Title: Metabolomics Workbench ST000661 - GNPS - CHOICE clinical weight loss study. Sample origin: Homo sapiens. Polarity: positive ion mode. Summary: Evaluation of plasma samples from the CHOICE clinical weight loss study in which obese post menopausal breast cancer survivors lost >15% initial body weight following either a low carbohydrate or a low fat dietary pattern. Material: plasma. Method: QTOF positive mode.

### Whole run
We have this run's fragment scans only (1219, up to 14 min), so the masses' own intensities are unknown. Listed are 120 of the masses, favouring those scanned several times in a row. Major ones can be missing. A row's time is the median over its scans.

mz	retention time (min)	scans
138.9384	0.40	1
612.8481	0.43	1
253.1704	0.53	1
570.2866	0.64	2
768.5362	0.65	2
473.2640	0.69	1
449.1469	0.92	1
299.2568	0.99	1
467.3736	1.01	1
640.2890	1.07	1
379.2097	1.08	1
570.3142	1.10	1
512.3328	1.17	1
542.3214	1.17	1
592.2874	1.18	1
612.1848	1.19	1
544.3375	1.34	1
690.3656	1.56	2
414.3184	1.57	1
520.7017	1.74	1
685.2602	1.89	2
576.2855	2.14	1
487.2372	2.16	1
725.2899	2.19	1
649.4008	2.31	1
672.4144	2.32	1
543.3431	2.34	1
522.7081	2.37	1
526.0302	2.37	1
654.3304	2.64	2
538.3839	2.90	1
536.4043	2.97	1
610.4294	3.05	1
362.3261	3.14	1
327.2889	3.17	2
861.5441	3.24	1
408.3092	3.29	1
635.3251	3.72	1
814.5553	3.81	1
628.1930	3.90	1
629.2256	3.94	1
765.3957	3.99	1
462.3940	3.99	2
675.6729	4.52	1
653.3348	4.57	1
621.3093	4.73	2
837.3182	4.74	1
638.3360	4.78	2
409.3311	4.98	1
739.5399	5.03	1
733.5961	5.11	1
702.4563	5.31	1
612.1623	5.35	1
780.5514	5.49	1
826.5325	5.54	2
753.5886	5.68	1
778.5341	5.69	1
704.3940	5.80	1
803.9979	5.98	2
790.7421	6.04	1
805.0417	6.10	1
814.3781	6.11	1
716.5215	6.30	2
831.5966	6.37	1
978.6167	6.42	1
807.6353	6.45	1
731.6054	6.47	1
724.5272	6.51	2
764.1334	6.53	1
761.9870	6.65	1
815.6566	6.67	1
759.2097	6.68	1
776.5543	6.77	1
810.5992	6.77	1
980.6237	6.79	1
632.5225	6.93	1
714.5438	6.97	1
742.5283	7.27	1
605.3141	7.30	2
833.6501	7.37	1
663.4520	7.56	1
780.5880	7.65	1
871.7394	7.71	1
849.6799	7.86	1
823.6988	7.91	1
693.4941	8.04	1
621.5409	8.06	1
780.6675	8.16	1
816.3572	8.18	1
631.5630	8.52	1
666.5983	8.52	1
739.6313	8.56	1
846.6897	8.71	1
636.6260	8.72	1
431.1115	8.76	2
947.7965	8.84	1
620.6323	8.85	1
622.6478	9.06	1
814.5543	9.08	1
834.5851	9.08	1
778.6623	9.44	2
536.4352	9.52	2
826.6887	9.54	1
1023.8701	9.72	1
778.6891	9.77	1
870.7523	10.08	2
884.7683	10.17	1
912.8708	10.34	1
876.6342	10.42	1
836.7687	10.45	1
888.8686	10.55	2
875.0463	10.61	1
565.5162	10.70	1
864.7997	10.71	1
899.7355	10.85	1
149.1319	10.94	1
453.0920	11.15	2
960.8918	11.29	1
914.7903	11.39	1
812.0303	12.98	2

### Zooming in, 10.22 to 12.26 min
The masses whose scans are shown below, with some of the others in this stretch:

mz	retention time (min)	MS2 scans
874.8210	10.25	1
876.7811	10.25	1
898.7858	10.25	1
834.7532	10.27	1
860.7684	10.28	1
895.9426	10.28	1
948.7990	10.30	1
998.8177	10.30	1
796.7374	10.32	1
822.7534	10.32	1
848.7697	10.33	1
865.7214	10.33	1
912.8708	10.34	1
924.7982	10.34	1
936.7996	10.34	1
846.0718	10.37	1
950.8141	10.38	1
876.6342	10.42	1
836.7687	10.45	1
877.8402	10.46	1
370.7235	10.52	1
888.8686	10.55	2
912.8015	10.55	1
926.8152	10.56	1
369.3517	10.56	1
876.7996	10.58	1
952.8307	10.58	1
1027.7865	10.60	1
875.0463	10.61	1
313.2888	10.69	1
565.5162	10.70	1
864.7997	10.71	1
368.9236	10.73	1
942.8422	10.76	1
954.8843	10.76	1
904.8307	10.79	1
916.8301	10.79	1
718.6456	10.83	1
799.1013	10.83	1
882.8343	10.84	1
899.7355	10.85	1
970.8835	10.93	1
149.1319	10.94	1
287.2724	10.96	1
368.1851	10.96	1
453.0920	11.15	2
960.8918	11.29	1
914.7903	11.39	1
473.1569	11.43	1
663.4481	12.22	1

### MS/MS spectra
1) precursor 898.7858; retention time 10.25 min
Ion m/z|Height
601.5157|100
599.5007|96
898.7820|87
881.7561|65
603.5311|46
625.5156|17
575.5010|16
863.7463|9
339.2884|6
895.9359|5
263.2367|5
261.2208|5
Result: triacylglycerol; TG 54:5; C57H100O6; [M+NH4]+. Sum composition; the individual chains are not resolved.
Peak assignments:
261.2208 = C18H29O+
263.2367 = C18H31O+
339.2884 = C21H39O3+
575.5010 = C37H67O4+
863.7463 = C57H99O5+ (H2O + NH3 lost)
881.7561 = C57H101O6+ (NH3 lost)
898.7820 = C57H104NO6+ (precursor)

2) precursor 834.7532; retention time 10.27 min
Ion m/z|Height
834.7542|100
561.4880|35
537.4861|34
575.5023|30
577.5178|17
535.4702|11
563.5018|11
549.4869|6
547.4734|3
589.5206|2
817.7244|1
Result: [M+NH4]+ of TG 49:2, C52H96O6 (rule-based lipid annotation). Only the total of carbons and double bonds is known.
Peak assignments:
535.4702 = C34H63O4+
537.4861 = C34H65O4+
547.4734 = C35H63O4+
549.4869 = C35H65O4+
561.4880 = C36H65O4+
563.5018 = C36H67O4+
575.5023 = C37H67O4+
577.5178 = C37H69O4+
589.5206 = C38H69O4+
817.7244 = C52H97O6+ (NH3 lost)
834.7542 = C52H100NO6+ (precursor)

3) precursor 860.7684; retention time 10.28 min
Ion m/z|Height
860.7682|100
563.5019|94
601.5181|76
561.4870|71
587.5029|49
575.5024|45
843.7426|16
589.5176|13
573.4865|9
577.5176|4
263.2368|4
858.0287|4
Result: Lipid: TG 51:3 (C54H98O6, [M+NH4]+). Only the total of carbons and double bonds is known.
Peak assignments:
263.2368 = C18H31O+
561.4870 = C36H65O4+
563.5019 = C36H67O4+
573.4865 = C37H65O4+
575.5024 = C37H67O4+
577.5176 = C37H69O4+
587.5029 = C38H67O4+
589.5176 = C38H69O4+
601.5181 = C39H69O4+
843.7426 = C54H99O6+ (NH3 lost)
860.7682 = C54H102NO6+ (precursor)

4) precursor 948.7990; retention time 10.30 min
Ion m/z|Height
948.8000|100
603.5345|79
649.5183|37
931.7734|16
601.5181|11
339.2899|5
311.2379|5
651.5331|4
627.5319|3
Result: Lipid: TG 58:8 (C61H102O6, [M+NH4]+). Only the total of carbons and double bonds is known.
Peak assignments:
311.2379 = C22H31O+
339.2899 = C21H39O3+
601.5181 = C39H69O4+
603.5345 = C39H71O4+
627.5319 = C41H71O4+
649.5183 = C43H69O4+
651.5331 = C43H71O4+
931.7734 = C61H103O6+ (NH3 lost)
948.8000 = C61H106NO6+ (precursor)

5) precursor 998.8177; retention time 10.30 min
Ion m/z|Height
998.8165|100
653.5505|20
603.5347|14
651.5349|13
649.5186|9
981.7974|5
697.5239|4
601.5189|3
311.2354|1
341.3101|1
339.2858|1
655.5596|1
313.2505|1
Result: triacylglycerol; TG 62:11; C65H104O6; [M+NH4]+. Sum composition; the individual chains are not resolved.
Peak assignments:
601.5189 = C39H69O4+
603.5347 = C39H71O4+
649.5186 = C43H69O4+
651.5349 = C43H71O4+
653.5505 = C43H73O4+
697.5239 = C47H69O4+
981.7974 = C65H105O6+ (NH3 lost)
998.8165 = C65H108NO6+ (precursor)

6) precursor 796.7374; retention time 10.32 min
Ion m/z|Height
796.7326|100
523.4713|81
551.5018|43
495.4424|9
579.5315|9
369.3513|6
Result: [M+NH4]+ of TG 46:0, C49H94O6 (rule-based lipid annotation).
Peak assignments:
369.3513 = C27H45+
495.4424 = C31H59O4+
523.4713 = C33H63O4+
551.5018 = C35H67O4+
796.7326 = C49H98NO6+ (precursor)

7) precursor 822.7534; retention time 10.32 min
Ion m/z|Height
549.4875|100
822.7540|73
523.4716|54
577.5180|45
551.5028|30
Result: [M+NH4]+ of TG 48:1, C51H96O6 (rule-based lipid annotation).
Peak assignments:
523.4716 = C33H63O4+
549.4875 = C35H65O4+
551.5028 = C35H67O4+
577.5180 = C37H69O4+
822.7540 = C51H100NO6+ (precursor)

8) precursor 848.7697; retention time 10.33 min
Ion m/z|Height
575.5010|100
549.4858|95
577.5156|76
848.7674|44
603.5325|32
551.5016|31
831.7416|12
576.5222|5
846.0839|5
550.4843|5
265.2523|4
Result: triacylglycerol; TG 50:2; C53H98O6; [M+NH4]+. Only the total of carbons and double bonds is known.
Peak assignments:
265.2523 = C18H33O+
549.4858 = C35H65O4+
550.4843 = C34H64NO4+
551.5016 = C35H67O4+
575.5010 = C37H67O4+
576.5222 = C33H70NO6+
603.5325 = C39H71O4+
831.7416 = C53H99O6+ (NH3 lost)
848.7674 = C53H102NO6+ (precursor)

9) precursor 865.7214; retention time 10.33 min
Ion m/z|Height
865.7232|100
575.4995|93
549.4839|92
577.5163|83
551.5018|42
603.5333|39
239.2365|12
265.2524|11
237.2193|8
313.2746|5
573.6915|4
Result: Appears at about the same time as scan 3, and together they fit one molecule, C54H98O6, as [M+NH4]+ there and [M+Na]+ here. That would make the ion C54H98NaO6+.
Peak assignments:
237.2193 = C14H30NaO+
239.2365 = C16H31O+
265.2524 = C18H33O+
313.2746 = C19H37O3+
549.4839 = C33H66NaO4+
575.4995 = C35H68NaO4+
577.5163 = C35H70NaO4+
865.7232 = C54H98NaO6+ (precursor)

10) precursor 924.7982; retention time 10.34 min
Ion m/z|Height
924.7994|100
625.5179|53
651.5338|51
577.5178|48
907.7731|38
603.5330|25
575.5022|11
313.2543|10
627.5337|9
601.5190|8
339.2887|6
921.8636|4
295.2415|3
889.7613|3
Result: Lipid: TG 56:6 (C59H102O6, [M+NH4]+).
Peak assignments:
295.2415 = C22H31+
313.2543 = C22H33O+
339.2887 = C21H39O3+
575.5022 = C37H67O4+
577.5178 = C37H69O4+
601.5190 = C39H69O4+
603.5330 = C39H71O4+
625.5179 = C41H69O4+
627.5337 = C41H71O4+
651.5338 = C43H71O4+
889.7613 = C59H101O5+ (H2O + NH3 lost)
907.7731 = C59H103O6+ (NH3 lost)
924.7994 = C59H106NO6+ (precursor)

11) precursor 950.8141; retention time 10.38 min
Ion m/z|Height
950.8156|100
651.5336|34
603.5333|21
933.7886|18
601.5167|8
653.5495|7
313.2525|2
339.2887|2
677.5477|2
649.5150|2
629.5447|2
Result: Lipid: TG 58:7 (C61H104O6, [M+NH4]+). Sum composition; the individual chains are not resolved.
Peak assignments:
313.2525 = C22H33O+
339.2887 = C21H39O3+
601.5167 = C39H69O4+
603.5333 = C39H71O4+
651.5336 = C43H71O4+
653.5495 = C43H73O4+
677.5477 = C45H73O4+
933.7886 = C61H105O6+ (NH3 lost)
950.8156 = C61H108NO6+ (precursor)

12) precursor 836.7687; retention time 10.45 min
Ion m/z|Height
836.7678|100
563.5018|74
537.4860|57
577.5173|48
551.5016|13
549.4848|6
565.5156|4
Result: Lipid: TG 49:1 (C52H98O6, [M+NH4]+).
Peak assignments:
537.4860 = C34H65O4+
551.5016 = C35H67O4+
563.5018 = C36H67O4+
577.5173 = C37H69O4+
836.7678 = C52H102NO6+ (precursor)

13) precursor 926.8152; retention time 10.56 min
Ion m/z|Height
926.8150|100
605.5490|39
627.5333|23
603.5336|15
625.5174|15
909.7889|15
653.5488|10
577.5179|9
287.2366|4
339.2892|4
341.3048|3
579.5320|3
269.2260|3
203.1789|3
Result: triacylglycerol; TG 56:5; C59H104O6; [M+NH4]+.
Peak assignments:
203.1789 = C15H23+
269.2260 = C20H29+
287.2366 = C20H31O+
339.2892 = C21H39O3+
341.3048 = C21H41O3+
577.5179 = C37H69O4+
603.5336 = C39H71O4+
605.5490 = C39H73O4+
625.5174 = C41H69O4+
627.5333 = C41H71O4+
653.5488 = C43H73O4+
909.7889 = C59H105O6+ (NH3 lost)
926.8150 = C59H108NO6+ (precursor)

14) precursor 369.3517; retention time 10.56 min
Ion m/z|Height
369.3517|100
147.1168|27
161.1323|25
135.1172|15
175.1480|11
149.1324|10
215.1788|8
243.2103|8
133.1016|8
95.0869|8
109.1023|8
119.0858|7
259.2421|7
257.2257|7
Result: Ion formula C27H45+; adduct and structure open. (p = 1.00). Likely class: Steroids and steroid derivatives.
Peak assignments:
109.1023 = C8H13+
119.0858 = C9H11+
133.1016 = C10H13+
135.1172 = C10H15+
147.1168 = C11H15+
149.1324 = C11H17+
161.1323 = C12H17+
175.1480 = C13H19+
215.1788 = C16H23+
243.2103 = C18H27+
257.2257 = C19H29+
259.2421 = C19H31+
369.3517 = C27H45+ (precursor)

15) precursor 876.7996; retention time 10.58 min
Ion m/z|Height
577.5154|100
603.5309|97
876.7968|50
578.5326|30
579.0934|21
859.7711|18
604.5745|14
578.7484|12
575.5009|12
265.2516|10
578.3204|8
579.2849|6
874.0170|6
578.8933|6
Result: [M+NH4]+ of TG 52:2, C55H102O6 (rule-based lipid annotation). Sum composition; the individual chains are not resolved.
Peak assignments:
265.2516 = C18H33O+
575.5009 = C37H67O4+
859.7711 = C55H103O6+ (NH3 lost)
876.7968 = C55H106NO6+ (precursor)

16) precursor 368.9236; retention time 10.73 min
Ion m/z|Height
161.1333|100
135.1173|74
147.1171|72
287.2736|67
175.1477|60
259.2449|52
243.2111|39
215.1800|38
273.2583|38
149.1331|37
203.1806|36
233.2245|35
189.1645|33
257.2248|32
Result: Small ions: 161.1333 C12H17+, 149.1331 C11H17+, 147.1171 C11H15+, 135.1173 C10H15+.

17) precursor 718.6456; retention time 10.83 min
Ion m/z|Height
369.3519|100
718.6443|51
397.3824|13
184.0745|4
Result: Fragments are those of a cholesteryl ester. Mass fits CE 22:4, C49H80O2, as [M+NH4]+. The chain is known only by its carbons and double bonds.
Peak assignments:
369.3519 = C27H45+
397.3824 = C29H49+
718.6443 = C49H84NO2+ (precursor)

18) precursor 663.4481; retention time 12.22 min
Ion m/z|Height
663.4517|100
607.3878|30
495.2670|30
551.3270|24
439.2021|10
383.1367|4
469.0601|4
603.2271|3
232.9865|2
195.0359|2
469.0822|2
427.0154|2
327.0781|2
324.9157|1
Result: Mass differences fit C4H8 to 607.3878. Candidate ion formulas, none certain: C35H69O7P2+, score 0.28.

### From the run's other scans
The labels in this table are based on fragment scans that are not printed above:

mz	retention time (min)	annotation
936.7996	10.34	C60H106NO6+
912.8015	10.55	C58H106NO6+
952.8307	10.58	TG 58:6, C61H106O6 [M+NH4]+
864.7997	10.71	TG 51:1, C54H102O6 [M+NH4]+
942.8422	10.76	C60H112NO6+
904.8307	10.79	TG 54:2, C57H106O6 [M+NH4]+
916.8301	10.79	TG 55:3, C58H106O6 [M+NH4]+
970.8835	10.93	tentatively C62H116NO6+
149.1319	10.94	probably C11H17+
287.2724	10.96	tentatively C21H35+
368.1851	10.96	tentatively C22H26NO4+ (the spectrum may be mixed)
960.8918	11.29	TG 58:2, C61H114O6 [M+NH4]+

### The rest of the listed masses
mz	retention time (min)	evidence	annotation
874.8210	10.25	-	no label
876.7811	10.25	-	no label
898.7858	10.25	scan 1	TG 54:5, C57H100O6 [M+NH4]+
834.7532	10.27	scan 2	TG 49:2, C52H96O6 [M+NH4]+
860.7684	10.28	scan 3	TG 51:3, C54H98O6 [M+NH4]+
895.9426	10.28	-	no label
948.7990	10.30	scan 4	TG 58:8, C61H102O6 [M+NH4]+
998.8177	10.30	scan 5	TG 62:11, C65H104O6 [M+NH4]+
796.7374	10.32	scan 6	TG 46:0, C49H94O6 [M+NH4]+
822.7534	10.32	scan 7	TG 48:1, C51H96O6 [M+NH4]+
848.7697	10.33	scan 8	TG 50:2, C53H98O6 [M+NH4]+
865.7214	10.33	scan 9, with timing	probably [M+Na]+ of the molecule that gives 860.7684 (TG 51:3)
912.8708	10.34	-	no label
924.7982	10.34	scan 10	TG 56:6, C59H102O6 [M+NH4]+
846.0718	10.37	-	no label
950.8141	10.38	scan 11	TG 58:7, C61H104O6 [M+NH4]+
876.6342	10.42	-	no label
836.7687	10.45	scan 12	TG 49:1, C52H98O6 [M+NH4]+
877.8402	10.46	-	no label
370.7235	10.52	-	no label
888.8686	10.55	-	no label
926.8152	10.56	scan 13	TG 56:5, C59H104O6 [M+NH4]+
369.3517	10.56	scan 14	C27H45+
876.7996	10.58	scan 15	TG 52:2, C55H102O6 [M+NH4]+
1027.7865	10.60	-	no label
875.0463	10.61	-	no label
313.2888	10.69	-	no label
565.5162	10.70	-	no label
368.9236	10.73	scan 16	no label
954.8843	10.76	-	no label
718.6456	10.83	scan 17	CE 22:4, C49H80O2 [M+NH4]+
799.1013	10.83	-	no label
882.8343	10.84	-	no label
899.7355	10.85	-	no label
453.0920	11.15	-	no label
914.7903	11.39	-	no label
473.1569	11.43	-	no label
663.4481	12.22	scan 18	no label

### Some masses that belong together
- At 10.28 min, 2 masses probably come from one molecule, TG 51:3 (C54H98O6): 860.7684 [M+NH4]+ and 865.7214 [M+Na]+.